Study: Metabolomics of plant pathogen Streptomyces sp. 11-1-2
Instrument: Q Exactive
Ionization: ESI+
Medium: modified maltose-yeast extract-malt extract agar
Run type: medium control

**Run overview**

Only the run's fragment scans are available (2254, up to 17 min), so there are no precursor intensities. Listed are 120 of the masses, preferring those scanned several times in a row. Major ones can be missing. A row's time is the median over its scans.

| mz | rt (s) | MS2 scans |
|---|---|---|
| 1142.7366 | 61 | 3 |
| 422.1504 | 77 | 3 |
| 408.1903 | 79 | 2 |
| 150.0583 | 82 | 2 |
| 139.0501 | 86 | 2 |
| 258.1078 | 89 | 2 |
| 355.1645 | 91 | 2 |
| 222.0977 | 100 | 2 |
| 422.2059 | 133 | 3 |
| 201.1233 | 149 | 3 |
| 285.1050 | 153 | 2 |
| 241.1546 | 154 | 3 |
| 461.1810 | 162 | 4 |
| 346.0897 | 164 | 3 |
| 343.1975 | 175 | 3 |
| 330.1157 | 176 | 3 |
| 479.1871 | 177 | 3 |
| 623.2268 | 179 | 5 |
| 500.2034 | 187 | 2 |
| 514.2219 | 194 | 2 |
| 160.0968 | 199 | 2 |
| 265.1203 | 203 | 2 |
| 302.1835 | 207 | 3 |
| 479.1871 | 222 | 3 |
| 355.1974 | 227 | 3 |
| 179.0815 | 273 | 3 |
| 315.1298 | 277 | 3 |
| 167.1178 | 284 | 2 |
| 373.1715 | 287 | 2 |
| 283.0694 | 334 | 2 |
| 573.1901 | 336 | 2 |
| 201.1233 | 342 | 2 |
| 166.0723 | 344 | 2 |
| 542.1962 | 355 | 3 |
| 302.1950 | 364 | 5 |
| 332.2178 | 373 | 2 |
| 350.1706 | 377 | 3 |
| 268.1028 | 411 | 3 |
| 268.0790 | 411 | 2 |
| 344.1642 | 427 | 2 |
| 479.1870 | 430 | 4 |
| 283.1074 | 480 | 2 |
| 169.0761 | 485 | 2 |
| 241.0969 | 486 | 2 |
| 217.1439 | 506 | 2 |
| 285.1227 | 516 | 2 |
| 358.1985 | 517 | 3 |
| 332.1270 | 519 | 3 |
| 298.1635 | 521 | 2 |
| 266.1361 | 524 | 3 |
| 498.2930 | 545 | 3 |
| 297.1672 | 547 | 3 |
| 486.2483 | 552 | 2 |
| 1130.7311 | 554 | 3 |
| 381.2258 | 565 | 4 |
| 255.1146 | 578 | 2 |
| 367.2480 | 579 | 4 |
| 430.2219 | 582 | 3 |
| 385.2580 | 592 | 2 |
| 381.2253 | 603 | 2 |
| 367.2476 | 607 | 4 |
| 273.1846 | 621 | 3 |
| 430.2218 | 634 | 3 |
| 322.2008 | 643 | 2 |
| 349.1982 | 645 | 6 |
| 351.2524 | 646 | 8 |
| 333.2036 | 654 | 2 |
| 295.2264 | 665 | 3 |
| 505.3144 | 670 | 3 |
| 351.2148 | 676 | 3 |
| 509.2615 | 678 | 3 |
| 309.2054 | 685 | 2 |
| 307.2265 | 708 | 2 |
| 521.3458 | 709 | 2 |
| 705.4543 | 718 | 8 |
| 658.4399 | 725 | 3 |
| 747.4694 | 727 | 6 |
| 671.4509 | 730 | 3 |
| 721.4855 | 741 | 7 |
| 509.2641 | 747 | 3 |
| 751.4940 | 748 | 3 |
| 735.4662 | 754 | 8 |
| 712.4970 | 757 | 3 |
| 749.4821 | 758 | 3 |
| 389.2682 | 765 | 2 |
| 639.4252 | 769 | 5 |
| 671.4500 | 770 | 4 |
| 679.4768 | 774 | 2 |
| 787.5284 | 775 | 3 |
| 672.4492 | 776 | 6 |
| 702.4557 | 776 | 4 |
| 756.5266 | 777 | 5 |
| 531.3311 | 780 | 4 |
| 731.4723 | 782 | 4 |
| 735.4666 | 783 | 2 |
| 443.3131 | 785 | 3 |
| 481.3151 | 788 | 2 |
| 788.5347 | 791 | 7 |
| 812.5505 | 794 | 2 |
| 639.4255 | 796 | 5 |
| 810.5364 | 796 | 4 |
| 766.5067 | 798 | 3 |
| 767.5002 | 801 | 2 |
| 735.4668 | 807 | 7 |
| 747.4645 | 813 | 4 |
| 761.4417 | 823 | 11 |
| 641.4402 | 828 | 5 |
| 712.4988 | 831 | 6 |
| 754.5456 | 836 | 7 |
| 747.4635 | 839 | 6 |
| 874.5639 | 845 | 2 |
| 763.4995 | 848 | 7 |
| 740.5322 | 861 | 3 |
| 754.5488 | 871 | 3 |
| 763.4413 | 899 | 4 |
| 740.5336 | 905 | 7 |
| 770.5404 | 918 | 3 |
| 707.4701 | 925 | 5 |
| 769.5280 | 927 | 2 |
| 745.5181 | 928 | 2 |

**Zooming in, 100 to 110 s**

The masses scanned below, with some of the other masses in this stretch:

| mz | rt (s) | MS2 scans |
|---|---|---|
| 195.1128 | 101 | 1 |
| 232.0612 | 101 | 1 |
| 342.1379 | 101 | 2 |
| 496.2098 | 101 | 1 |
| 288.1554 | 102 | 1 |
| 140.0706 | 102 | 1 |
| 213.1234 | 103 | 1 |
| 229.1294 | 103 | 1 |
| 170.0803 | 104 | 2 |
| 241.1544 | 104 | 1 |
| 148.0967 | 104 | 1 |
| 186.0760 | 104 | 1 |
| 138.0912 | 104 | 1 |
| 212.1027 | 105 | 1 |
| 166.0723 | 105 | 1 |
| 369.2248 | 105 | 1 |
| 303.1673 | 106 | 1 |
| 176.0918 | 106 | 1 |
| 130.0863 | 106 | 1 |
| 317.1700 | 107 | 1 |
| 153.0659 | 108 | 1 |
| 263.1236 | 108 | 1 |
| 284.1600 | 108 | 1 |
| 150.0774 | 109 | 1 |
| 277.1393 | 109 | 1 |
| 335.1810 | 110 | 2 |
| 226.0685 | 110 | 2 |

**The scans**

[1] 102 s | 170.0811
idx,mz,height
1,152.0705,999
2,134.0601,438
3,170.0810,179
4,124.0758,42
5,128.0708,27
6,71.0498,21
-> Ion formula C8H12NO3+; adduct and structure open. Likely class: Pyridines and derivatives.
Peaks: 124.0758 C7H10NO+ loss of CH2O2 | 134.0601 C8H8NO+ loss of 2 H2O | 152.0705 C8H10NO2+ loss of H2O | 170.0810 precursor

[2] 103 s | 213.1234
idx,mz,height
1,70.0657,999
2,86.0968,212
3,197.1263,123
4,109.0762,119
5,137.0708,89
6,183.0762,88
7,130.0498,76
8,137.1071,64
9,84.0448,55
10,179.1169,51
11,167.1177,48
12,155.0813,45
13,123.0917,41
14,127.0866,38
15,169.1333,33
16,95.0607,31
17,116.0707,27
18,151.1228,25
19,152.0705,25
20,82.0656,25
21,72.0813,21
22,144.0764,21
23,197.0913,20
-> Tentatively Pro-Pro, O=C(O)C1CCCN1C(=O)C1CCCN1 or a related isomer (C10H16N2O3, [M+H]+).
Peaks: 70.0657 C4H8N+ loss of C6H9NO3 | 84.0448 C4H6NO+ loss of C6H11NO2 | 86.0968 C5H12N+ loss of C5H5NO3 | 109.0762 C6H9N2+ loss of C4H8O3 | 123.0917 C7H11N2+ loss of C3H6O3 | 130.0498 C5H8NO3+ loss of C5H9N | 137.0708 C7H9N2O+ loss of C3H8O2 | 137.1071 C8H13N2+ loss of C2H4O3 | 155.0813 C7H11N2O2+ loss of C3H6O | 167.1177 C9H15N2O+ loss of CH2O2 | 183.0762 C8H11N2O3+ loss of C2H6

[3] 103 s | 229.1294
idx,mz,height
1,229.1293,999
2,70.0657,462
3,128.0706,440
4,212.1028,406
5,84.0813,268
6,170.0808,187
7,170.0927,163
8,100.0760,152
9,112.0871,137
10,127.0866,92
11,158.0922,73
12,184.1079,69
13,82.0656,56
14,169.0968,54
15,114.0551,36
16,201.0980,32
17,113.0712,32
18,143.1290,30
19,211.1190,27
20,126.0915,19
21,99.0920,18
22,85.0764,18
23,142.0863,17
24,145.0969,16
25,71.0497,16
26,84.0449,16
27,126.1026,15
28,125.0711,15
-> Ion C9H17N4O3+, likely [M+H]+ of C9H16N4O3; structure open. Likely class: Carboxylic acids and derivatives.
Peaks: 70.0657 C4H8N+ loss of C5H9N3O3 | 82.0656 C5H8N+ loss of C4H9N3O3 | 84.0813 C5H10N+ loss of C4H7N3O3 | 100.0760 C5H10NO+ loss of C4H7N3O2 | 112.0871 C5H10N3+ loss of C4H7NO3 | 113.0712 C5H9N2O+ loss of C4H8N2O2 | 114.0551 C5H8NO2+ loss of C4H9N3O | 126.0915 C7H12NO+ loss of C2H5N3O2 | 127.0866 C6H11N2O+ loss of C3H6N2O2 | 128.0706 C6H10NO2+ loss of C3H7N3O | 143.1290 C6H15N4+ loss of C3H2O3 | 158.0922 C6H12N3O2+ loss of C3H5NO | 169.0968 C8H13N2O2+ loss of CH4N2O | 170.0808 C8H12NO3+ loss of CH5N3 | 170.0927 C7H12N3O2+ loss of C2H5NO | 184.1079 C8H14N3O2+ loss of CH3NO | 201.0980 C7H13N4O3+ loss of C2H4 | 211.1190 C9H15N4O2+ loss of H2O | 212.1028 C9H14N3O3+ loss of NH3 | 229.1293 precursor

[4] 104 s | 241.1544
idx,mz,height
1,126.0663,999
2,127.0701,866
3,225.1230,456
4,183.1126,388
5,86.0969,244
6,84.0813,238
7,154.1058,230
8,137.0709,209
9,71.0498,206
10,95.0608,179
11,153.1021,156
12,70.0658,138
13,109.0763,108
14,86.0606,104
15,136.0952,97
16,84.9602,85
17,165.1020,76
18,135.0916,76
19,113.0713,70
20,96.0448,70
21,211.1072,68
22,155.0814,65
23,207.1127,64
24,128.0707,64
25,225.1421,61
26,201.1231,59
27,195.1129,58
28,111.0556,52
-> Best ion formula, uncertain: C12H21N2O3+. This spectrum alone may not be enough to confirm it.
Peaks: 70.0658 C4H8N+ loss of C8H13NO3 | 71.0498 C4H7O+ loss of C8H14N2O2 | 84.0813 C5H10N+ loss of C7H11NO3 | 86.0606 C4H8NO+ loss of C8H13NO2 | 86.0969 C5H12N+ loss of C7H9NO3 | 95.0608 C5H7N2+ loss of C7H14O3 | 96.0448 C5H6NO+ loss of C7H15NO2 | 109.0763 C6H9N2+ loss of C6H12O3 | 111.0556 C5H7N2O+ loss of C7H14O2 | 113.0713 C5H9N2O+ loss of C7H12O2 | 135.0916 C8H11N2+ loss of C4H10O3 | 137.0709 C7H9N2O+ loss of C5H12O2 | 153.1021 C8H13N2O+ loss of C4H8O2 | 155.0814 C7H11N2O2+ loss of C5H10O | 165.1020 C9H13N2O+ loss of C3H8O2 | 183.1126 C9H15N2O2+ loss of C3H6O | 195.1129 C10H15N2O2+ loss of C2H6O | 201.1231 C9H17N2O3+ loss of C3H4 | 207.1127 C11H15N2O2+ | 211.1072 C10H15N2O3+ loss of C2H6 | 225.1230 C11H17N2O3+ loss of CH4

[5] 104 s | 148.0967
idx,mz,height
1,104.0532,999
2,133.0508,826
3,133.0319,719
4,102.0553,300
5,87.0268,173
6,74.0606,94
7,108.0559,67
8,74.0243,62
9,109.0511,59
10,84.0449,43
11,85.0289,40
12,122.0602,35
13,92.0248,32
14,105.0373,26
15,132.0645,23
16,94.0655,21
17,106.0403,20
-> Ion formula C6H14NO3+; adduct and structure open. Much of the strong signal is not assigned to this ion.

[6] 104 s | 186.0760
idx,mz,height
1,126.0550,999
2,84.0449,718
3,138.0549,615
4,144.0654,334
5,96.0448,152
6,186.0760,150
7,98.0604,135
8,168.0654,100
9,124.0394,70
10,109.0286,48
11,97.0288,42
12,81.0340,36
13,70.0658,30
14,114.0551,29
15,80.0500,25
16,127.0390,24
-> Ion formula C8H12NO4+; adduct and structure open.
Peaks: 84.0449 C4H6NO+ loss of C4H6O3 | 96.0448 C5H6NO+ loss of C3H6O3 | 97.0288 C5H5O2+ loss of C3H7NO2 | 98.0604 C5H8NO+ loss of C3H4O3 | 109.0286 C6H5O2+ loss of C2H7NO2 | 124.0394 C6H6NO2+ loss of C2H6O2 | 126.0550 C6H8NO2+ loss of C2H4O2 | 138.0549 C7H8NO2+ loss of CH4O2 | 144.0654 C6H10NO3+ loss of C2H2O | 168.0654 C8H10NO3+ loss of H2O | 186.0760 precursor

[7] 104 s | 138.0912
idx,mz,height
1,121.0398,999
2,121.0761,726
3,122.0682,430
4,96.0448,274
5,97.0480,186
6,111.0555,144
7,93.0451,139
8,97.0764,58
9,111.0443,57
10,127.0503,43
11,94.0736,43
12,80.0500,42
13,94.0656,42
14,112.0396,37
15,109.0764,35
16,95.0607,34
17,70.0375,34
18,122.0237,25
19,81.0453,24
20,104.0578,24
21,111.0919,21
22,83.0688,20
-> Ion C8H12NO+, likely [M+H]+ of C8H11NO; structure open. Much of the strong signal is not assigned to this ion.

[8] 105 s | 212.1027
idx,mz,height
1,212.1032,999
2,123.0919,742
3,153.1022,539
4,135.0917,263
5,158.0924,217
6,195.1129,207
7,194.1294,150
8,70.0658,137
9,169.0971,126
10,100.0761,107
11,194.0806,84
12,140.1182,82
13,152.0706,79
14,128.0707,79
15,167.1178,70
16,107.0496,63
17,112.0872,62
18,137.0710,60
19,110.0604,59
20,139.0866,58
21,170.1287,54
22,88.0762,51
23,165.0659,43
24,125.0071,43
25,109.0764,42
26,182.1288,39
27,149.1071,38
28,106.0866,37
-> Comes out with scan 3, and the two masses fit one molecule, C9H16N4O3, as [M+H]+ there and [M+H-NH3]+ here. The ion is then C9H14N3O3+.
Peaks: 70.0658 C4H8N+ loss of C5H6N2O3 | 88.0762 C4H10NO+ loss of C5H4N2O2 | 100.0761 C5H10NO+ loss of C4H4N2O2 | 107.0496 C7H7O+ loss of C2H7N3O2 | 109.0764 C6H9N2+ loss of C3H5NO3 | 110.0604 C6H8NO+ loss of C3H6N2O2 | 112.0872 C5H10N3+ loss of C4H4O3 | 123.0919 C7H11N2+ loss of C2H3NO3 | 128.0707 C6H10NO2+ loss of C3H4N2O | 135.0917 C8H11N2+ loss of CH3NO3 | 137.0710 C7H9N2O+ loss of C2H5NO2 | 139.0866 C7H11N2O+ loss of C2H3NO2 | 140.1182 C7H14N3+ loss of C2O3 | 152.0706 C8H10NO2+ loss of CH4N2O | 153.1022 C8H13N2O+ loss of CHNO2 | 158.0924 C6H12N3O2+ loss of C3H2O | 165.0659 C8H9N2O2+ loss of CH5NO | 169.0971 C8H13N2O2+ loss of HNCO | 212.1032 precursor

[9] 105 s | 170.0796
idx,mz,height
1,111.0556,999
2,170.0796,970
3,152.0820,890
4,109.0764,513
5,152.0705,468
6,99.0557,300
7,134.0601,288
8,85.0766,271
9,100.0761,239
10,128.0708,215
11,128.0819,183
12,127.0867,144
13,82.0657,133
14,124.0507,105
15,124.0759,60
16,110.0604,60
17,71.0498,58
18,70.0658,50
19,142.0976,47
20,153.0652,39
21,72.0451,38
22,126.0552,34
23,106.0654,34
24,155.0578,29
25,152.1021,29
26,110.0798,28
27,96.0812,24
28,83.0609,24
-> Losses from the precursor: H2O to 152.0705. Small ions: 152.0705 C8H10NO2+, 128.0819 C5H10N3O+, 128.0708 C6H10NO2+, 124.0759 C7H10NO+, 124.0507 C5H6N3O+, 111.0556 C5H7N2O+, 110.0604 C6H8NO+, 100.0761 C5H10NO+, 99.0557 C4H7N2O+.

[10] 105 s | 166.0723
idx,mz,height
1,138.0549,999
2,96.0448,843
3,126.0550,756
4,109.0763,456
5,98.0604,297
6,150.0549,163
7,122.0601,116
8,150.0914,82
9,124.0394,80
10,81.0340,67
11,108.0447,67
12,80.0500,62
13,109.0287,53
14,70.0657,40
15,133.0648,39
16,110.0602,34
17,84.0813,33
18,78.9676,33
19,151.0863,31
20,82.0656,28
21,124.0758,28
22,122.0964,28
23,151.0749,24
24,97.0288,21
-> Small ions: 138.0549 C7H8NO2+, 126.0550 C6H8NO2+, 124.0394 C6H6NO2+, 122.0601 C7H8NO+, 109.0763 C6H9N2+, 109.0287 C6H5O2+, 108.0447 C6H6NO+, 98.0604 C5H8NO+, 96.0448 C5H6NO+.

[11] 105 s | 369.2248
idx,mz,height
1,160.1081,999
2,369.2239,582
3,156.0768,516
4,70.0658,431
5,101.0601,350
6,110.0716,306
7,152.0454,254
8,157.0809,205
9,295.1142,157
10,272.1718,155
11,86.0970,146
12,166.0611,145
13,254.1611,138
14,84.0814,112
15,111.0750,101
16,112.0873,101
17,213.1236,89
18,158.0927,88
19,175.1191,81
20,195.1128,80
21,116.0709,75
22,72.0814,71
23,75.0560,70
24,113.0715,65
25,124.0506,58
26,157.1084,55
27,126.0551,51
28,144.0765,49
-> Small ions: 160.1081 C6H14N3O2+, 158.0927 C6H12N3O2+, 157.1084 C6H13N4O+, 156.0768 C6H10N3O2+, 152.0454 C6H6N3O2+, 126.0551 C6H8NO2+, 124.0506 C5H6N3O+, 116.0709 C5H10NO2+, 113.0715 C5H9N2O+, 112.0873 C5H10N3+, 110.0716 C5H8N3+, 101.0601 C5H9O2+, 86.0970 C5H12N+, 84.0814 C5H10N+. Often a marker: 110.0716 (histidine immonium); isomers are possible.

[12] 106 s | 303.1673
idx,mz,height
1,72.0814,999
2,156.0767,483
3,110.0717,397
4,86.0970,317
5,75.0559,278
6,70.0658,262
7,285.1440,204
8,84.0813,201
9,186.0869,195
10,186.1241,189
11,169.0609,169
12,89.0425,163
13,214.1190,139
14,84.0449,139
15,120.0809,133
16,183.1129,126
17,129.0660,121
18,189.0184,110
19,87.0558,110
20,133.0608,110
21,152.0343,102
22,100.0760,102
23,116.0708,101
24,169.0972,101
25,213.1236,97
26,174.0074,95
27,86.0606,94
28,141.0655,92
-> Best ion formula, uncertain: C12H23N4O5+. A better scan would help confirm this.
Peaks: 70.0658 C4H8N+ | 72.0814 C4H10N+ | 75.0559 C2H7N2O+ | 84.0449 C4H6NO+ | 84.0813 C5H10N+ | 86.0606 C4H8NO+ | 86.0970 C5H12N+ | 87.0558 C3H7N2O+ | 100.0760 C5H10NO+ | 110.0717 C5H8N3+ loss of C7H15NO5 | 116.0708 C5H10NO2+ loss of C7H13N3O3 | 120.0809 C8H10N+ loss of C4H13N3O5 | 129.0660 C5H9N2O2+ loss of C7H14N2O3 | 133.0608 C4H9N2O3+ loss of C8H14N2O2 | 141.0655 C6H9N2O2+ loss of C6H14N2O3 | 152.0343 C7H6NO3+ | 156.0767 C6H10N3O2+ loss of C6H13NO3 | 169.0609 C7H9N2O3+ loss of C5H14N2O2 | 169.0972 C8H13N2O2+ loss of C4H10N2O3 | 183.1129 C9H15N2O2+ loss of C3H8N2O3 | 186.0869 C7H12N3O3+ loss of C5H11NO2 | 186.1241 C8H16N3O2+ loss of C4H7NO3 | 213.1236 C10H17N2O3+ loss of C2H6N2O2 | 214.1190 C9H16N3O3+ loss of C3H7NO2

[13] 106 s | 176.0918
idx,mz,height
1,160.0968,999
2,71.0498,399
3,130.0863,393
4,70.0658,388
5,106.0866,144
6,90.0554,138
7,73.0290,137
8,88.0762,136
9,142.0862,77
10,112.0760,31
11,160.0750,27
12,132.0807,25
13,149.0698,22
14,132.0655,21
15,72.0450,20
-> Ion formula C7H14NO4+; adduct and structure open.
Peaks: 70.0658 C4H8N+ loss of C3H6O4 | 71.0498 C4H7O+ loss of C3H7NO3 | 73.0290 C3H5O2+ loss of C4H9NO2 | 88.0762 C4H10NO+ loss of C3H4O3 | 90.0554 C3H8NO2+ loss of C4H6O2 | 106.0866 C4H12NO2+ loss of C3H2O2 | 130.0863 C6H12NO2+ loss of CH2O2

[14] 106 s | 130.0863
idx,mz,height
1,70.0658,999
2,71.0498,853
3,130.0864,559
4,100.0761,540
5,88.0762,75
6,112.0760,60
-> Ion formula C6H12NO2+; adduct and structure open.
Structure candidates for C6H11NO2 [M+H]+, most likely first: 4-Acetamidobutanal, CC(=O)NCCCC=O (0.32) | not listed (0.68)
Peaks: 70.0658 C4H8N+ loss of C2H4O2 | 71.0498 C4H7O+ loss of C2H5NO | 88.0762 C4H10NO+ loss of C2H2O | 100.0761 C5H10NO+ loss of CH2O | 112.0760 C6H10NO+ loss of H2O | 130.0864 precursor

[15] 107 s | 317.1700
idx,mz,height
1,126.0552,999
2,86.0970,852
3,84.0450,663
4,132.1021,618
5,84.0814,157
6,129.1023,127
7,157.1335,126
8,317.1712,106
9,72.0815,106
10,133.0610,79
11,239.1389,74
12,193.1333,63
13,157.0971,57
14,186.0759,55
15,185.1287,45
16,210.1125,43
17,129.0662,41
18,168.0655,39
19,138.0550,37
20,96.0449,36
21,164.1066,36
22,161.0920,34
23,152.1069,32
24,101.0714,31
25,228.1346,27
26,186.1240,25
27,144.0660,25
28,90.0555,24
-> Ion C14H25N2O6+, likely [M+H]+ of C14H24N2O6; structure open.
Peaks: 72.0815 C4H10N+ | 84.0450 C4H6NO+ | 84.0814 C5H10N+ | 86.0970 C5H12N+ | 126.0552 C6H8NO2+ loss of C8H17NO4 | 129.0662 C5H9N2O2+ loss of C9H16O4 | 129.1023 C6H13N2O+ loss of C8H12O5 | 132.1021 C6H14NO2+ loss of C8H11NO4 | 133.0610 C4H9N2O3+ loss of C10H16O3 | 157.0971 C7H13N2O2+ loss of C7H12O4 | 157.1335 C8H17N2O+ loss of C6H8O5 | 185.1287 C9H17N2O2+ loss of C5H8O4 | 186.0759 C8H12NO4+ loss of C6H13NO2 | 193.1333 C11H17N2O+ loss of C3H8O5 | 210.1125 C11H16NO3+ loss of C3H9NO3 | 239.1389 C12H19N2O3+ loss of C2H6O3 | 317.1712 precursor

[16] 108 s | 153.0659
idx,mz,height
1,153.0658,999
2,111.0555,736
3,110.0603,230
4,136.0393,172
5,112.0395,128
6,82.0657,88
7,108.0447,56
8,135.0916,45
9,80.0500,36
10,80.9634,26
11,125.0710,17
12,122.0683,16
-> Ion C7H9N2O2+, likely [M+H]+ of C7H8N2O2; structure open. Likely class: Carboxylic acids and derivatives.
Peaks: 80.0500 C5H6N+ loss of C2H3NO2 | 82.0657 C5H8N+ loss of C2HNO2 | 108.0447 C6H6NO+ loss of CH3NO | 110.0603 C6H8NO+ loss of HNCO | 111.0555 C5H7N2O+ loss of C2H2O | 112.0395 C5H6NO2+ loss of C2H3N | 136.0393 C7H6NO2+ loss of NH3 | 153.0658 precursor

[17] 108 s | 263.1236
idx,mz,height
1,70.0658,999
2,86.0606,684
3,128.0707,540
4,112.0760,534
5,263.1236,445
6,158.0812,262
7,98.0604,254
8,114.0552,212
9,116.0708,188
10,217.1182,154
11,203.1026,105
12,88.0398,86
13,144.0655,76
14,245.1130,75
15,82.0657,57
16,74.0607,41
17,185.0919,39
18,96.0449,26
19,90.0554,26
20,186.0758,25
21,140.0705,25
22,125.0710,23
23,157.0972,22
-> Ion C10H19N2O6+, likely [M+H]+ of C10H18N2O6; structure open. Likely class: Carboxylic acids and derivatives.
Peaks: 70.0658 C4H8N+ loss of C6H11NO6 | 74.0607 C3H8NO+ loss of C7H11NO5 | 82.0657 C5H8N+ loss of C5H11NO6 | 86.0606 C4H8NO+ loss of C6H11NO5 | 88.0398 C3H6NO2+ loss of C7H13NO4 | 98.0604 C5H8NO+ loss of C5H11NO5 | 112.0760 C6H10NO+ loss of C4H9NO5 | 114.0552 C5H8NO2+ loss of C5H11NO4 | 116.0708 C5H10NO2+ loss of C5H9NO4 | 128.0707 C6H10NO2+ loss of C4H9NO4 | 144.0655 C6H10NO3+ loss of C4H9NO3 | 158.0812 C7H12NO3+ loss of C3H7NO3 | 203.1026 C8H15N2O4+ loss of C2H4O2 | 217.1182 C9H17N2O4+ loss of CH2O2 | 245.1130 C10H17N2O5+ loss of H2O | 263.1236 precursor

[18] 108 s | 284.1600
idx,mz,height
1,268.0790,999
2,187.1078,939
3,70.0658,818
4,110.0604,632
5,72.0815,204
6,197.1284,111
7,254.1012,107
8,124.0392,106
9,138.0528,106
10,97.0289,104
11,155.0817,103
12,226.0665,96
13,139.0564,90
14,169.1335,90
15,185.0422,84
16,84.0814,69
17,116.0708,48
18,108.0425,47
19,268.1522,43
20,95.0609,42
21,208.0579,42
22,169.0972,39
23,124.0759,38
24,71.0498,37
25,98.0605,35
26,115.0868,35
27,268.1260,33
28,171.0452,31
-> Best ion formula, uncertain: C13H22N3O4+.
Structure candidates for C13H21N3O4 [M+H]+, most likely first: Pro-Pro-Ala, CC(NC(=O)C1CCCN1C(=O)C1CCCN1)C(=O)O (0.21) | Pro-Ala-Pro, CC(NC(=O)C1CCCN1)C(=O)N1CCCC1C(=O)O (0.15) | not listed (0.64)
Peaks: 70.0658 C4H8N+ | 72.0815 C4H10N+ | 84.0814 C5H10N+ | 95.0609 C5H7N2+ loss of C8H15NO4 | 97.0289 C5H5O2+ loss of C8H17N3O2 | 110.0604 C6H8NO+ loss of C7H14N2O3 | 116.0708 C5H10NO2+ loss of C8H12N2O2 | 124.0392 C6H6NO2+ loss of C7H16N2O2 | 155.0817 C7H11N2O2+ loss of C6H11NO2 | 169.1335 C9H17N2O+ loss of C4H5NO3 | 187.1078 C8H15N2O3+ loss of C5H7NO | 197.1284 C10H17N2O2+ loss of C3H5NO2

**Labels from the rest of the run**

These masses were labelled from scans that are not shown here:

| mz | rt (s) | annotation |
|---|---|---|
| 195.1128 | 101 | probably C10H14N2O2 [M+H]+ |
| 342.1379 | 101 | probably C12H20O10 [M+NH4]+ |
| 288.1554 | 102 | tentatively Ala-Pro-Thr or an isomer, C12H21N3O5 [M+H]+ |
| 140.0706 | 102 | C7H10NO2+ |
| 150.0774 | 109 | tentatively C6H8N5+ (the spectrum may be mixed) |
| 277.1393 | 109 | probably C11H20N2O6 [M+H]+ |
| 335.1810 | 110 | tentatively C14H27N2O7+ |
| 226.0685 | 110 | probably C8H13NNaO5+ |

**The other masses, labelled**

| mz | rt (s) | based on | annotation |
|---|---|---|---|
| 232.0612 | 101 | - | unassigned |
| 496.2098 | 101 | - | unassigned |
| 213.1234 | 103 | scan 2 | tentatively Pro-Pro or an isomer, C10H16N2O3 [M+H]+ |
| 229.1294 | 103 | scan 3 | probably C9H16N4O3 [M+H]+ |
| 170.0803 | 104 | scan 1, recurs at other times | C8H12NO3+ (perhaps background, or a peak's tail) |
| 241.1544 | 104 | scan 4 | tentatively C12H21N2O3+ |
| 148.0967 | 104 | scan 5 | probably C6H14NO3+ (the spectrum may be mixed) |
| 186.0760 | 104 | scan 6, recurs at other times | C8H12NO4+ (perhaps background, or a peak's tail) |
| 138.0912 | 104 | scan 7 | probably C8H11NO [M+H]+ (the spectrum may be mixed) |
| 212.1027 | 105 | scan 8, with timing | probably [M+H-NH3]+ of the molecule that gives 229.1294 (C9H16N4O3) |
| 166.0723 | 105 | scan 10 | unassigned |
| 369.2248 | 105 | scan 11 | unassigned |
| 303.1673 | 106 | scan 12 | tentatively C12H23N4O5+ |
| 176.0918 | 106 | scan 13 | C7H14NO4+ |
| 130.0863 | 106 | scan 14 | C6H12NO2+ |
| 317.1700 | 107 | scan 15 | probably C14H24N2O6 [M+H]+ |
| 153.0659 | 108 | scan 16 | probably C7H8N2O2 [M+H]+ |
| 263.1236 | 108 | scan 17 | probably C10H18N2O6 [M+H]+ |
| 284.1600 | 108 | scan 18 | tentatively C13H22N3O4+ |

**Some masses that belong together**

- At 103 s, 2 masses probably come from one molecule, C9H16N4O3: 229.1294 [M+H]+ and 212.1027 [M+H-NH3]+.